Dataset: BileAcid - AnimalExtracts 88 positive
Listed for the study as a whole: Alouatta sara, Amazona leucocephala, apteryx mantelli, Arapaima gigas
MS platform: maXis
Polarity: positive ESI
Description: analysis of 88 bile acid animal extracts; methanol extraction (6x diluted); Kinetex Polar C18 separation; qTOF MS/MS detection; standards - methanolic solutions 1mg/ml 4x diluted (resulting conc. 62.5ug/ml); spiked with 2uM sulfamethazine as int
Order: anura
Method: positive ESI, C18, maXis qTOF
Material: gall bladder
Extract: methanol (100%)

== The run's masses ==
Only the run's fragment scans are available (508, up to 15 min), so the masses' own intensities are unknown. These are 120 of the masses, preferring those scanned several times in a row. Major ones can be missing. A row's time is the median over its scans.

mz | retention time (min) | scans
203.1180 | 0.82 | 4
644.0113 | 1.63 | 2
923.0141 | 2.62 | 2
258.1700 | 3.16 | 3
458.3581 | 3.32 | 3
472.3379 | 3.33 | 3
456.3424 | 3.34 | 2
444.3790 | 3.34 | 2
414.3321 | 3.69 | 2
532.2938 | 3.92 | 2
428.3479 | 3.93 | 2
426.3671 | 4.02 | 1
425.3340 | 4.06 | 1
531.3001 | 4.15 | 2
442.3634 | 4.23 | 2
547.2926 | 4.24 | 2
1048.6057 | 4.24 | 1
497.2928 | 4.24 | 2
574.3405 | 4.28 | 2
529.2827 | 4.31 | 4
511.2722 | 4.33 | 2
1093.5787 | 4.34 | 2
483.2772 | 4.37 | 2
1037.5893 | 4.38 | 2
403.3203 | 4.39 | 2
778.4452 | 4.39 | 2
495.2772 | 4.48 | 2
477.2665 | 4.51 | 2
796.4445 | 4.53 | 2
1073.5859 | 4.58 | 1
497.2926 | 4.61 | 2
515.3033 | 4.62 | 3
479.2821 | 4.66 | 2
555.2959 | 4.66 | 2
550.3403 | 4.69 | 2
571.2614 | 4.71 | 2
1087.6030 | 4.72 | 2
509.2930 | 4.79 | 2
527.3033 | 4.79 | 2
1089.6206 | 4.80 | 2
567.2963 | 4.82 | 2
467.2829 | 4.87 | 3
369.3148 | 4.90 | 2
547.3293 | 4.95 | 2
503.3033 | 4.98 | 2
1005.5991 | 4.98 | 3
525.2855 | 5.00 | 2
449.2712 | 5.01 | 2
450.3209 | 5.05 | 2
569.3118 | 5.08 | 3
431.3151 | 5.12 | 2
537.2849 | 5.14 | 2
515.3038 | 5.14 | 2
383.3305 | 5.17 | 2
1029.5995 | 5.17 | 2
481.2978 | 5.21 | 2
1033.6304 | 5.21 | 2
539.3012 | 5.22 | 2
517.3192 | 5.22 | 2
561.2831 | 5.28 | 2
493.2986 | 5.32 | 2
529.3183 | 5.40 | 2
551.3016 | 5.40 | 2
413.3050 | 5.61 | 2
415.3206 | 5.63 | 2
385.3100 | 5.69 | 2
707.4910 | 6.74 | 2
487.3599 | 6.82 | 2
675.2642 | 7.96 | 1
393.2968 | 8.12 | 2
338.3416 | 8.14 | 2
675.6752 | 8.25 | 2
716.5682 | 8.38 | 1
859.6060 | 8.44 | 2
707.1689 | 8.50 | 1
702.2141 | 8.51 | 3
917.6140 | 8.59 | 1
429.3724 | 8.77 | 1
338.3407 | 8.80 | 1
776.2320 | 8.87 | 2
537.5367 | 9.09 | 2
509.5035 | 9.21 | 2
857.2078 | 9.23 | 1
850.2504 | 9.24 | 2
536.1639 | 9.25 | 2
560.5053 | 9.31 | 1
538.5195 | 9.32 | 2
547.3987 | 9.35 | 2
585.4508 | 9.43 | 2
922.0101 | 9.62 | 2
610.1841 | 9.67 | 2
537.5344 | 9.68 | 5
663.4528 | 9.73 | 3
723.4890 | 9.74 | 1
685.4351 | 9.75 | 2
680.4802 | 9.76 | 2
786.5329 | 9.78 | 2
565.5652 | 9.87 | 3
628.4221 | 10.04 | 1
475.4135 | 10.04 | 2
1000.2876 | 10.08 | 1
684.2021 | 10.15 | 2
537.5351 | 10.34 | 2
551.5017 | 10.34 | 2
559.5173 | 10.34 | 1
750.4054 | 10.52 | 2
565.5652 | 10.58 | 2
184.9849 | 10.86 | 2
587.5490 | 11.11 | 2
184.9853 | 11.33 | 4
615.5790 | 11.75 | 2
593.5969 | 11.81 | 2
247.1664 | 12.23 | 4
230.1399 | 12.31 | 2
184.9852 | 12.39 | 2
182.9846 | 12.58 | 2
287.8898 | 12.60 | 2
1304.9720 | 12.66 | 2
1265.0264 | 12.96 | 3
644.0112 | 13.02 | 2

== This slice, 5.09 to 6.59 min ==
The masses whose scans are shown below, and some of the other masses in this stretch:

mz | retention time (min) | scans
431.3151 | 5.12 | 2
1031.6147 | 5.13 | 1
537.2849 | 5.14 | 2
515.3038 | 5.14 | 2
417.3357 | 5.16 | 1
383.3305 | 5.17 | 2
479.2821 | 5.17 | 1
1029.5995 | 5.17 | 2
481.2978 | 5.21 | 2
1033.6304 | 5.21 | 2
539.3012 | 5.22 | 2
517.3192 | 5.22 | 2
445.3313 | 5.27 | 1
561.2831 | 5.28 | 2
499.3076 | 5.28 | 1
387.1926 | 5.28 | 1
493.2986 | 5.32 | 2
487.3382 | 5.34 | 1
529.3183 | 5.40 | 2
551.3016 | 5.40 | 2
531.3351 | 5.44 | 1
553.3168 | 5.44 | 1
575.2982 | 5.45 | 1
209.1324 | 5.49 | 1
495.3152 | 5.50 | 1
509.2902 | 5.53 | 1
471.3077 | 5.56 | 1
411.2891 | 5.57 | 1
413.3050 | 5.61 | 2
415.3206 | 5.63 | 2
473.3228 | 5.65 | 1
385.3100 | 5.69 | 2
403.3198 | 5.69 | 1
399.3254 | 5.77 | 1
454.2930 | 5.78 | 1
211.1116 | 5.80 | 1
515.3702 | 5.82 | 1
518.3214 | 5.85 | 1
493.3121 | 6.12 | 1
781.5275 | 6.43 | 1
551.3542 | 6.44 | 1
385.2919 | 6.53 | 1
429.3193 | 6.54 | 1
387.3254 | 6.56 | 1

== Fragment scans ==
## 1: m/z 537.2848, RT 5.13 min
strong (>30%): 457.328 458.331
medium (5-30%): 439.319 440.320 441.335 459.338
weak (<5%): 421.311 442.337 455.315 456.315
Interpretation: C27H46NaO7S+; most likely C27H46O7S as [M+Na]+. No structure assigned. Estimated probability 0.98.
Annotated peaks: 439.319 = C27H44NaO3+; 441.335 = C27H46NaO3+; 457.328 = C27H46NaO4+

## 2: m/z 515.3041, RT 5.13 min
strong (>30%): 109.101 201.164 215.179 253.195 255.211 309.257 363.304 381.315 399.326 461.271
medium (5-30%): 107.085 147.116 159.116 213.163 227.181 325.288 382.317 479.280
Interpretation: Elutes with scan 1, and together they fit one molecule, C27H46O7S, as [M+Na]+ there and [M+H]+ here. So this ion is probably C27H47O7S+.
Annotated peaks: 107.085 = C8H11+; 109.101 = C8H13+; 147.116 = C11H15+; 159.116 = C12H15+; 201.164 = C15H21+; 213.163 = C16H21+; 215.179 = C16H23+; 253.195 = C19H25+; 255.211 = C19H27+; 325.288 = C24H37+; 461.271 = C27H41O4S+

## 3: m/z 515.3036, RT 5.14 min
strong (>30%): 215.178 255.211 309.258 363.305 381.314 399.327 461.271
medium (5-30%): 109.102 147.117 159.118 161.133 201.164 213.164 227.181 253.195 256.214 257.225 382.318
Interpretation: Comes out with scan 1, and the two masses fit one molecule, C27H46O7S, as [M+Na]+ there and [M+H]+ here. The ion is then C27H47O7S+.
Annotated peaks: 109.102 = C8H13+; 147.117 = C11H15+; 161.133 = C12H17+; 201.164 = C15H21+; 213.164 = C16H21+; 215.178 = C16H23+; 253.195 = C19H25+; 255.211 = C19H27+; 257.225 = C19H29+; 461.271 = C27H41O4S+

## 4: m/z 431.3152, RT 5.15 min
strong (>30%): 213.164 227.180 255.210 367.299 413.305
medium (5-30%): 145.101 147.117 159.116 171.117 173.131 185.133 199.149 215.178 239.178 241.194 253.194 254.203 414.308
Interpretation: Ion formula C27H43O4+; adduct and structure open. Estimated probability 1.00.
Annotated peaks: 145.101 = C11H13+; 147.117 = C11H15+; 159.116 = C12H15+; 171.117 = C13H15+; 185.133 = C14H17+; 199.149 = C15H19+; 215.178 = C16H23+; 227.180 = C17H23+; 253.194 = C19H25+; 254.203 = C19H26+•; 255.210 = C19H27+; 367.299 = C26H39O+; 413.305 = C27H41O3+

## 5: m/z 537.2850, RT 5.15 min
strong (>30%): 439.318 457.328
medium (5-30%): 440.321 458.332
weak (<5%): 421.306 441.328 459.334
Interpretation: C27H46NaO7S+; most likely C27H46O7S as [M+Na]+. No structure assigned. Estimated probability 0.99.
Annotated peaks: 439.318 = C27H44NaO3+; 457.328 = C27H46NaO4+

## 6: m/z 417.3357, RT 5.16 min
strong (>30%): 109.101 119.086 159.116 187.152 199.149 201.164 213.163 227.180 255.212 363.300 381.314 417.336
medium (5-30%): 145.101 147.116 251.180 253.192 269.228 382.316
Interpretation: Precursor loses 2 H2O to 381.314. Fragments with one fitting formula: 147.116 C11H15+, 145.101 C11H13+, 109.101 C8H13+.

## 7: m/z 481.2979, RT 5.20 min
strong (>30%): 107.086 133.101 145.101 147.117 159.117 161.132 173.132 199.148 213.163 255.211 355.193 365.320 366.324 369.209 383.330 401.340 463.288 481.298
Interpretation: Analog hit: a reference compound | CC(CCCC(C)(O)COS(=O)(=O)O)C1CCC2C3C(O)CC4CC(O)CCC4(C)C3CC(O)C12C | [M+H-2H2O]+ | delta -15.9949 | -O. That gives C27H45O5S+. Treat the relationship as a lead only.
Annotated peaks: 107.086 = C8H11+; 133.101 = C10H13+; 145.101 = C11H13+; 147.117 = C11H15+; 159.117 = C12H15+; 161.132 = C12H17+; 173.132 = C13H17+; 199.148 = C15H19+; 213.163 = C16H21+; 255.211 = C19H27+; 383.330 = C27H43O+; 401.340 = C27H45O2+; 463.288 = C27H43O4S+; 481.298 = C27H45O5S+ precursor

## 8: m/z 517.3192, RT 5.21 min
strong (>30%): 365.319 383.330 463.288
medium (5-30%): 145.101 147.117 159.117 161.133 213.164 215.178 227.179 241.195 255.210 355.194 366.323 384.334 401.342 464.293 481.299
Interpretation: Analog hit: 5beta-Cholestane-3alpha,7alpha,12alpha,26-tetrol | CC(CO)CCCC(C)C1CCC2C3C(O)CC4CC(O)CCC4(C)C3CC(O)C12C | [M+H]+ | delta +79.9568 | +O3S. Formula C27H48O7S, [M+H]+. The formula is firmer than the structure.
Annotated peaks: 145.101 = C11H13+; 147.117 = C11H15+; 159.117 = C12H15+; 161.133 = C12H17+; 213.164 = C16H21+; 227.179 = C17H23+; 241.195 = C18H25+; 255.210 = C19H27+; 355.194 = C19H31O4S+; 463.288 = C27H43O4S+; 481.299 = C27H45O5S+

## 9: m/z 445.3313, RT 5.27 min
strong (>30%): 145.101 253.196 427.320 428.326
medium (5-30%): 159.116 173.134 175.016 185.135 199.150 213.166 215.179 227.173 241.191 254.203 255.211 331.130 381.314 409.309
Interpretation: C28H45O4+; most likely C28H48O6 as [M+H-2H2O]+. No structure assigned. Estimated probability 0.91.
Annotated peaks: 145.101 = C11H13+; 159.116 = C12H15+; 215.179 = C16H23+; 253.196 = C19H25+; 254.203 = C19H26+•; 255.211 = C19H27+; 381.314 = C27H41O+; 409.309 = C28H41O2+; 427.320 = C28H43O3+

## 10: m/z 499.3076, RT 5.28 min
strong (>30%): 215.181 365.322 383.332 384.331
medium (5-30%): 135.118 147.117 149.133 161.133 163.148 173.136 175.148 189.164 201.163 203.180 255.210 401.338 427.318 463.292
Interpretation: Ion formula C27H47O6S+; adduct and structure open. Estimated probability 0.95. Likely class: Steroids and steroid derivatives.
Annotated peaks: 147.117 = C11H15+; 149.133 = C11H17+; 161.133 = C12H17+; 163.148 = C12H19+; 173.136 = C10H21S+; 175.148 = C13H19+; 189.164 = C14H21+; 201.163 = C15H21+; 203.180 = C15H23+; 255.210 = C19H27+; 365.322 = C24H45S+

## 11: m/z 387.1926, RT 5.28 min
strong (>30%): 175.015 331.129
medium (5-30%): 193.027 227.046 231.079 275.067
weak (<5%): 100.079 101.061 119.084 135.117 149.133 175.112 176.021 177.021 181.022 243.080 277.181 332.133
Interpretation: Ion formula probably C19H32O6P+. Estimated probability 0.66.
Annotated peaks: 175.015 = C6H8O4P+; 227.046 = C10H12O4P+; 275.067 = C11H16O6P+; 331.129 = C15H24O6P+
Structure candidates for C19H31O6P [M+H]+, most likely first: CC(C)(C)c1ccc(OP2(=O)OCC(CO)(CO)CO2)c(C(C)(C)C)c1 (in silico): 0.18; not listed: 0.82

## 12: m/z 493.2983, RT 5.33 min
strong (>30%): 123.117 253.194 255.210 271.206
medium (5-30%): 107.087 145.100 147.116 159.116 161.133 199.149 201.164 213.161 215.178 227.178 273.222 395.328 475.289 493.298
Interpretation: Ion formula probably C28H45O5S+. Estimated probability 0.69.
Annotated peaks: 123.117 = C9H15+; 147.116 = C11H15+; 159.116 = C12H15+; 199.149 = C15H19+; 201.164 = C15H21+; 215.178 = C16H23+; 255.210 = C19H27+; 271.206 = C19H27O+; 273.222 = C19H29O+; 493.298 = C28H45O5S+ precursor

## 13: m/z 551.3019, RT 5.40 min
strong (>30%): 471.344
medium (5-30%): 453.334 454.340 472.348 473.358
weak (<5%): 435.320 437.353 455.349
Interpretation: C28H48NaO7S+; most likely C28H48O7S as [M+Na]+. No structure assigned. Estimated probability 0.98.
Annotated peaks: 453.334 = C28H46NaO3+; 471.344 = C28H48NaO4+

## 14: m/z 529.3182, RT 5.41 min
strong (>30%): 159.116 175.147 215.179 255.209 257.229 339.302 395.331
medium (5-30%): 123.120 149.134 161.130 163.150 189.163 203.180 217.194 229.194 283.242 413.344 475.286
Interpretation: Appears at about the same time as scan 13, and the two masses fit one molecule, C28H48O7S, as [M+Na]+ there and [M+H]+ here. That would make the ion C28H49O7S+.

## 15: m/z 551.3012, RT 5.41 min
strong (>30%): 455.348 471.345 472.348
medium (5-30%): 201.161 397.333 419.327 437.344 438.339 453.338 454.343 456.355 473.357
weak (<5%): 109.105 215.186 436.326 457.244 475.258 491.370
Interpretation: C28H48NaO7S+; most likely C28H48O7S as [M+Na]+. No structure assigned. Estimated probability 0.92.
Annotated peaks: 455.348 = C28H48NaO3+; 471.345 = C28H48NaO4+

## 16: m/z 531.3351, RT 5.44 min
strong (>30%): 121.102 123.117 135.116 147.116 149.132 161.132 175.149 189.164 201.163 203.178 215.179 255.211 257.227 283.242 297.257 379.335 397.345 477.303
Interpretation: C28H51O7S+; most likely C28H50O7S as [M+H]+. No structure assigned. Estimated probability 0.93.
Annotated peaks: 121.102 = C9H13+; 123.117 = C9H15+; 135.116 = C10H15+; 147.116 = C11H15+; 149.132 = C11H17+; 161.132 = C12H17+; 189.164 = C14H21+; 201.163 = C15H21+; 203.178 = C15H23+; 215.179 = C16H23+; 255.211 = C19H27+; 257.227 = C19H29+; 283.242 = C21H31+; 477.303 = C28H45O4S+

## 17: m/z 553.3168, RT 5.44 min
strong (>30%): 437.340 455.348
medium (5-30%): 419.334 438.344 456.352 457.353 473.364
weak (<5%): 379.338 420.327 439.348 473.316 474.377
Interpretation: Appears at about the same time as scan 16, and the two masses fit one molecule, C28H50O7S, as [M+H]+ there and [M+Na]+ here. The ion is then C28H50NaO7S+.

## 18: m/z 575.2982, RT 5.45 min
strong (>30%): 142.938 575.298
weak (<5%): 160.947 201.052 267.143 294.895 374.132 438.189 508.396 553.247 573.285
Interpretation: Elutes with scan 16, and together they fit one molecule, C28H50O7S, as [M+H]+ there and [M+2Na-H]+ here. Going by this scan only: Candidate ion formulas, none certain: C30H48KO8+ 0.12.

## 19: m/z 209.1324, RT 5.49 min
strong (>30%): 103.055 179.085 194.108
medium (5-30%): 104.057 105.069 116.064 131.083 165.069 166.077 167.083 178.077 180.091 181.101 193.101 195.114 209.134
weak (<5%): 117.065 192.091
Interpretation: Ion formula C16H17+; adduct and structure open. Estimated probability 1.00.
Annotated peaks: 103.055 = C8H7+; 105.069 = C8H9+; 165.069 = C13H9+; 166.077 = C13H10+•; 179.085 = C14H11+; 181.101 = C14H13+; 193.101 = C15H13+; 194.108 = C15H14+•; 209.134 = C16H17+ precursor
Structure candidates for C16H18O [M+H-H2O]+, most likely first: 1-(4-ethylphenyl)-2-phenylethanol, CCc1ccc(C(O)Cc2ccccc2)cc1: 0.16; 1-(3-ethylphenyl)-1-phenylethanol, CCc1cccc(C(C)(O)c2ccccc2)c1: 0.06; 2-(4-ethylphenyl)-1-phenylethanol, CCc1ccc(CC(O)c2ccccc2)cc1: 0.05; 1-(4-ethylphenyl)-1-phenylethanol, CCc1ccc(C(C)(O)c2ccccc2)cc1: 0.05; not listed: 0.68

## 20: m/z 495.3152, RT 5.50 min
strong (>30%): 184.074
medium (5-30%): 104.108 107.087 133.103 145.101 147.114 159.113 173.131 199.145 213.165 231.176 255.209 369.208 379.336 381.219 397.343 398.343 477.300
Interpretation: Appears at about the same time as scan 16, and the two masses fit one molecule, C28H50O7S, as [M+H]+ there and [M+H-2H2O]+ here. Going by this scan only: Fragments with one fitting formula: 159.113 C7H15N2O2+, 145.101 C11H13+.

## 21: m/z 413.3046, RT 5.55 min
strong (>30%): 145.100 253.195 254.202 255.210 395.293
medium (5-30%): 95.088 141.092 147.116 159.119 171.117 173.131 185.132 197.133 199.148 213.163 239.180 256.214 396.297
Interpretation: Ion formula C27H41O3+; adduct and structure open. Estimated probability 1.00.
Annotated peaks: 145.100 = C11H13+; 147.116 = C11H15+; 171.117 = C13H15+; 173.131 = C13H17+; 185.132 = C14H17+; 197.133 = C15H17+; 199.148 = C15H19+; 213.163 = C16H21+; 239.180 = C18H23+; 253.195 = C19H25+; 254.202 = C19H26+•; 255.210 = C19H27+; 395.293 = C27H39O2+

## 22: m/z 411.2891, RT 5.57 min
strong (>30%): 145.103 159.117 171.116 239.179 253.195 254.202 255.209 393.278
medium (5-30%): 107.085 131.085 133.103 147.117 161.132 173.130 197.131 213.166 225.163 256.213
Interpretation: Ion formula C27H39O3+; adduct and structure open. Estimated probability 0.99.
Annotated peaks: 107.085 = C8H11+; 131.085 = C10H11+; 147.117 = C11H15+; 159.117 = C12H15+; 161.132 = C12H17+; 171.116 = C13H15+; 225.163 = C17H21+; 239.179 = C18H23+; 253.195 = C19H25+; 254.202 = C19H26+•; 255.209 = C19H27+; 393.278 = C27H37O2+

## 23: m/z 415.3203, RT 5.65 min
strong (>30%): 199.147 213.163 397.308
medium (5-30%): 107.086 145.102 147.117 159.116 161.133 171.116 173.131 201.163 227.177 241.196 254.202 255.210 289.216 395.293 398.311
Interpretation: Ion formula C27H43O3+; adduct and structure open. Estimated probability 1.00. Likely class: Steroids and steroid derivatives.
Annotated peaks: 107.086 = C8H11+; 147.117 = C11H15+; 159.116 = C12H15+; 161.133 = C12H17+; 171.116 = C13H15+; 173.131 = C13H17+; 199.147 = C15H19+; 201.163 = C15H21+; 213.163 = C16H21+; 254.202 = C19H26+•; 255.210 = C19H27+; 289.216 = C19H29O2+; 397.308 = C27H41O2+
Structure candidates for C27H46O5 [M+H-2H2O]+, most likely first: trihydroxycholestanoic acid, CC(CCCC(C)C1CCC2C3C(O)CC4CC(O)CCC4(C)C3CC(O)C12C)C(=O)O: 0.14; not listed: 0.86

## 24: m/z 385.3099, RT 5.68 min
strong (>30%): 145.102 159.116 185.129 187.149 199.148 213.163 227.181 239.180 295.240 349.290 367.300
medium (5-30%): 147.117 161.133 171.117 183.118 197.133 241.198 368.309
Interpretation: C26H41O2+; most likely C26H44O4 as [M+H-2H2O]+. No structure assigned. Estimated probability 0.86.
Annotated peaks: 145.102 = C11H13+; 147.117 = C11H15+; 159.116 = C12H15+; 161.133 = C12H17+; 171.117 = C13H15+; 187.149 = C14H19+; 197.133 = C15H17+; 199.148 = C15H19+; 213.163 = C16H21+; 239.180 = C18H23+; 367.300 = C26H39O+
Structure candidates for C26H44O4 [M+H-2H2O]+, most likely first: CCC(=O)CCC(C)C1CCC2C3C(O)CC4CC(O)CCC4(C)C3CC(O)C12C: 0.46; CC(=O)CCC(C)C1CCC2C3C(O)CC4(C)CC(O)CCC4(C)C3CC(O)C12C: 0.05; not listed: 0.49

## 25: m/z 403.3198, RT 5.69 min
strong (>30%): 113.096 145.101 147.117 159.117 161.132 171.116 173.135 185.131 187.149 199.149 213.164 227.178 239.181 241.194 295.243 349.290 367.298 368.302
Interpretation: Appears at about the same time as scan 24, and the two masses fit one molecule, C26H44O4, as [M+H-2H2O]+ there and [M+H-H2O]+ here. The ion is then C26H43O3+.
Annotated peaks: 113.096 = C7H13O+; 145.101 = C11H13+; 147.117 = C11H15+; 159.117 = C12H15+; 161.132 = C12H17+; 171.116 = C13H15+; 185.131 = C14H17+; 187.149 = C14H19+; 213.164 = C16H21+; 241.194 = C18H25+; 367.298 = C26H39O+

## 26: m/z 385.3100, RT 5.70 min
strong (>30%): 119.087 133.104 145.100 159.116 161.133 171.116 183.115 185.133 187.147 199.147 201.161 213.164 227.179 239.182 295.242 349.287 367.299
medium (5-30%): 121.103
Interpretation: Ion formula C26H41O2+; adduct and structure open. Estimated probability 0.99.
Annotated peaks: 145.100 = C11H13+; 159.116 = C12H15+; 171.116 = C13H15+; 185.133 = C14H17+; 187.147 = C14H19+; 199.147 = C15H19+; 213.164 = C16H21+; 227.179 = C17H23+; 295.242 = C22H31+; 349.287 = C26H37+; 367.299 = C26H39O+
Structure candidates for C26H44O4 [M+H-2H2O]+, most likely first: CCC(=O)CCC(C)C1CCC2C3C(O)CC4CC(O)CCC4(C)C3CC(O)C12C: 0.42; CCC(=O)CCC(C)C1CCC2C3CC(O)C4CC(O)CCC4(C)C3CC(O)C12C: 0.05; CC(=O)CCC(C)C1CCC2C3C(O)CC4(C)CC(O)CCC4(C)C3CC(O)C12C: 0.04; CCC(=O)CCC(C)C1CCC2C3CC(O)C4(O)CC(O)CCC4(C)C3CCC12C (in silico): 0.03; not listed: 0.46

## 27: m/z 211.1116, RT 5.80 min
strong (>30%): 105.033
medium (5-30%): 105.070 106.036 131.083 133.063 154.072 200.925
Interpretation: Candidate ion formulas, none certain: C15H15O+ 0.78. Under C15H15O+: peaks explained: 105.070 C8H9+, 105.033 C7H5O+. Precursor loses C6H6 to 133.063.

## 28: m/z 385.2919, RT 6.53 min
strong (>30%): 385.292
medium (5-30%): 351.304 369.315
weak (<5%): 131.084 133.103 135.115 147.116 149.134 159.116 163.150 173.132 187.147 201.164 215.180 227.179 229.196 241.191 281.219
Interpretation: Precursor loses H2S to 351.304. Fragments with one fitting formula: 173.132 C13H17+, 147.116 C11H15+.

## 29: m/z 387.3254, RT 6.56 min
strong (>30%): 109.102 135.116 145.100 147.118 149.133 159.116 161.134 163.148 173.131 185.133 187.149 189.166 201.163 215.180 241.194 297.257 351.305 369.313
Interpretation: Ion formula C26H43O2+; adduct and structure open. Estimated probability 1.00.
Annotated peaks: 135.116 = C10H15+; 149.133 = C11H17+; 159.116 = C12H15+; 163.148 = C12H19+; 173.131 = C13H17+; 185.133 = C14H17+; 201.163 = C15H21+; 215.180 = C16H23+; 241.194 = C18H25+; 297.257 = C22H33+; 351.305 = C26H39+
Structure candidates, most likely first: CC(O)C(O)CCC(C)C1CCC2C3C(O)CC4CC(O)CCC4(C)C3CCC12C as [M+H-2H2O]+ (in silico): 0.08; CCC(=O)CCC(C)C1CCC2C3CC=C4CC(O)CCC4(C)C3CCC12C as [M+H]+: 0.04; CC(CCC(O)CCO)C1CCC2C3C(O)CC4CC(O)CCC4(C)C3CCC12C as [M+H-2H2O]+ (in silico): 0.04; CC(=O)CCCC(C)C1CCC2C3CC=C4CC(O)CCC4(C)C3CCC12C as [M+H]+: 0.03; not listed: 0.81

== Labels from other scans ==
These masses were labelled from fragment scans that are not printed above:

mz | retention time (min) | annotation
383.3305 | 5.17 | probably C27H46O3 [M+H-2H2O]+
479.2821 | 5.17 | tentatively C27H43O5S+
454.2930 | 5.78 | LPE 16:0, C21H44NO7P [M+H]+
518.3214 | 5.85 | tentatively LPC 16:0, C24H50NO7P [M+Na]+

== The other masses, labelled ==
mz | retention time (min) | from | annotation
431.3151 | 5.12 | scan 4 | C27H43O4+
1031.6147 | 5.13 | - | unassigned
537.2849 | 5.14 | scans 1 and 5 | probably C27H46O7S [M+Na]+
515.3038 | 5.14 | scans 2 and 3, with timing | probably [M+H]+ of the molecule that gives 537.2849 (C27H46O7S)
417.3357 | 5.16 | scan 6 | unassigned
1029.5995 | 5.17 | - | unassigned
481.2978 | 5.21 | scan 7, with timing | probably [M+H-2H2O]+ of the molecule that gives 517.3192 (C27H48O7S)
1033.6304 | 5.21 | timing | probably [2M+H]+ of the molecule that gives 517.3192 (C27H48O7S)
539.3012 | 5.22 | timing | probably [M+Na]+ of the molecule that gives 517.3192 (C27H48O7S)
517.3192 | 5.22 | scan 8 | probably C27H48O7S [M+H]+
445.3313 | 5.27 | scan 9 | probably C28H48O6 [M+H-2H2O]+
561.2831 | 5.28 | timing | probably [M+2Na-H]+ of the molecule that gives 517.3192 (C27H48O7S)
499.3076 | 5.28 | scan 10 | C27H47O6S+
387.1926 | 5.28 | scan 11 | tentatively C19H32O6P+
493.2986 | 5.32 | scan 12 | tentatively C28H45O5S+
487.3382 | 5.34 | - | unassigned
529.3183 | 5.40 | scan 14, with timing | probably [M+H]+ of the molecule that gives 551.3016 (C28H48O7S)
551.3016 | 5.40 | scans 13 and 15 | probably C28H48O7S [M+Na]+
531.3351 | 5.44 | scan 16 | probably C28H50O7S [M+H]+
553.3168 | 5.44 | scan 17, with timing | probably [M+Na]+ of the molecule that gives 531.3351 (C28H50O7S)
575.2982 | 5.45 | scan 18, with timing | probably [M+2Na-H]+ of the molecule that gives 531.3351 (C28H50O7S)
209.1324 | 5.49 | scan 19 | C16H17+
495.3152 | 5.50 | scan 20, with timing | probably [M+H-2H2O]+ of the molecule that gives 531.3351 (C28H50O7S)
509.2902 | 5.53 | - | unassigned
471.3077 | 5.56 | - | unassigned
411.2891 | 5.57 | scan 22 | C27H39O3+
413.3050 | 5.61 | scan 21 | C27H41O3+
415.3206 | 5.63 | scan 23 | C27H43O3+
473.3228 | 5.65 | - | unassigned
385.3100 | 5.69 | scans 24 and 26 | probably C26H44O4 [M+H-2H2O]+
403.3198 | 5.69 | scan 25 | C26H43O3+
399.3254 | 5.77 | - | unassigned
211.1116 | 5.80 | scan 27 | unassigned
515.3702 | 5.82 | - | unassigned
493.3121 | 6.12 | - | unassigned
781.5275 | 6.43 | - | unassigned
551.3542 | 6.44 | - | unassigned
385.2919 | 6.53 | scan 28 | unassigned
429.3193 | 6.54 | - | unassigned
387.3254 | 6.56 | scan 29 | C26H43O2+

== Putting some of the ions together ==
- At 5.14 min, 2 masses probably come from one molecule, C27H46O7S: 537.2849 [M+Na]+ and 515.3038 [M+H]+.
- At 5.22 min, 5 masses probably come from one molecule, C27H48O7S: 517.3192 [M+H]+, 539.3012 [M+Na]+, 481.2978 [M+H-2H2O]+, 561.2831 [M+2Na-H]+ and 1033.6304 [2M+H]+.
- At 5.40 min, 2 masses probably come from one molecule, C28H48O7S: 551.3016 [M+Na]+ and 529.3183 [M+H]+.
- At 5.44 min, 4 masses probably come from one molecule, C28H50O7S: 531.3351 [M+H]+, 553.3168 [M+Na]+, 495.3152 [M+H-2H2O]+ and 575.2982 [M+2Na-H]+.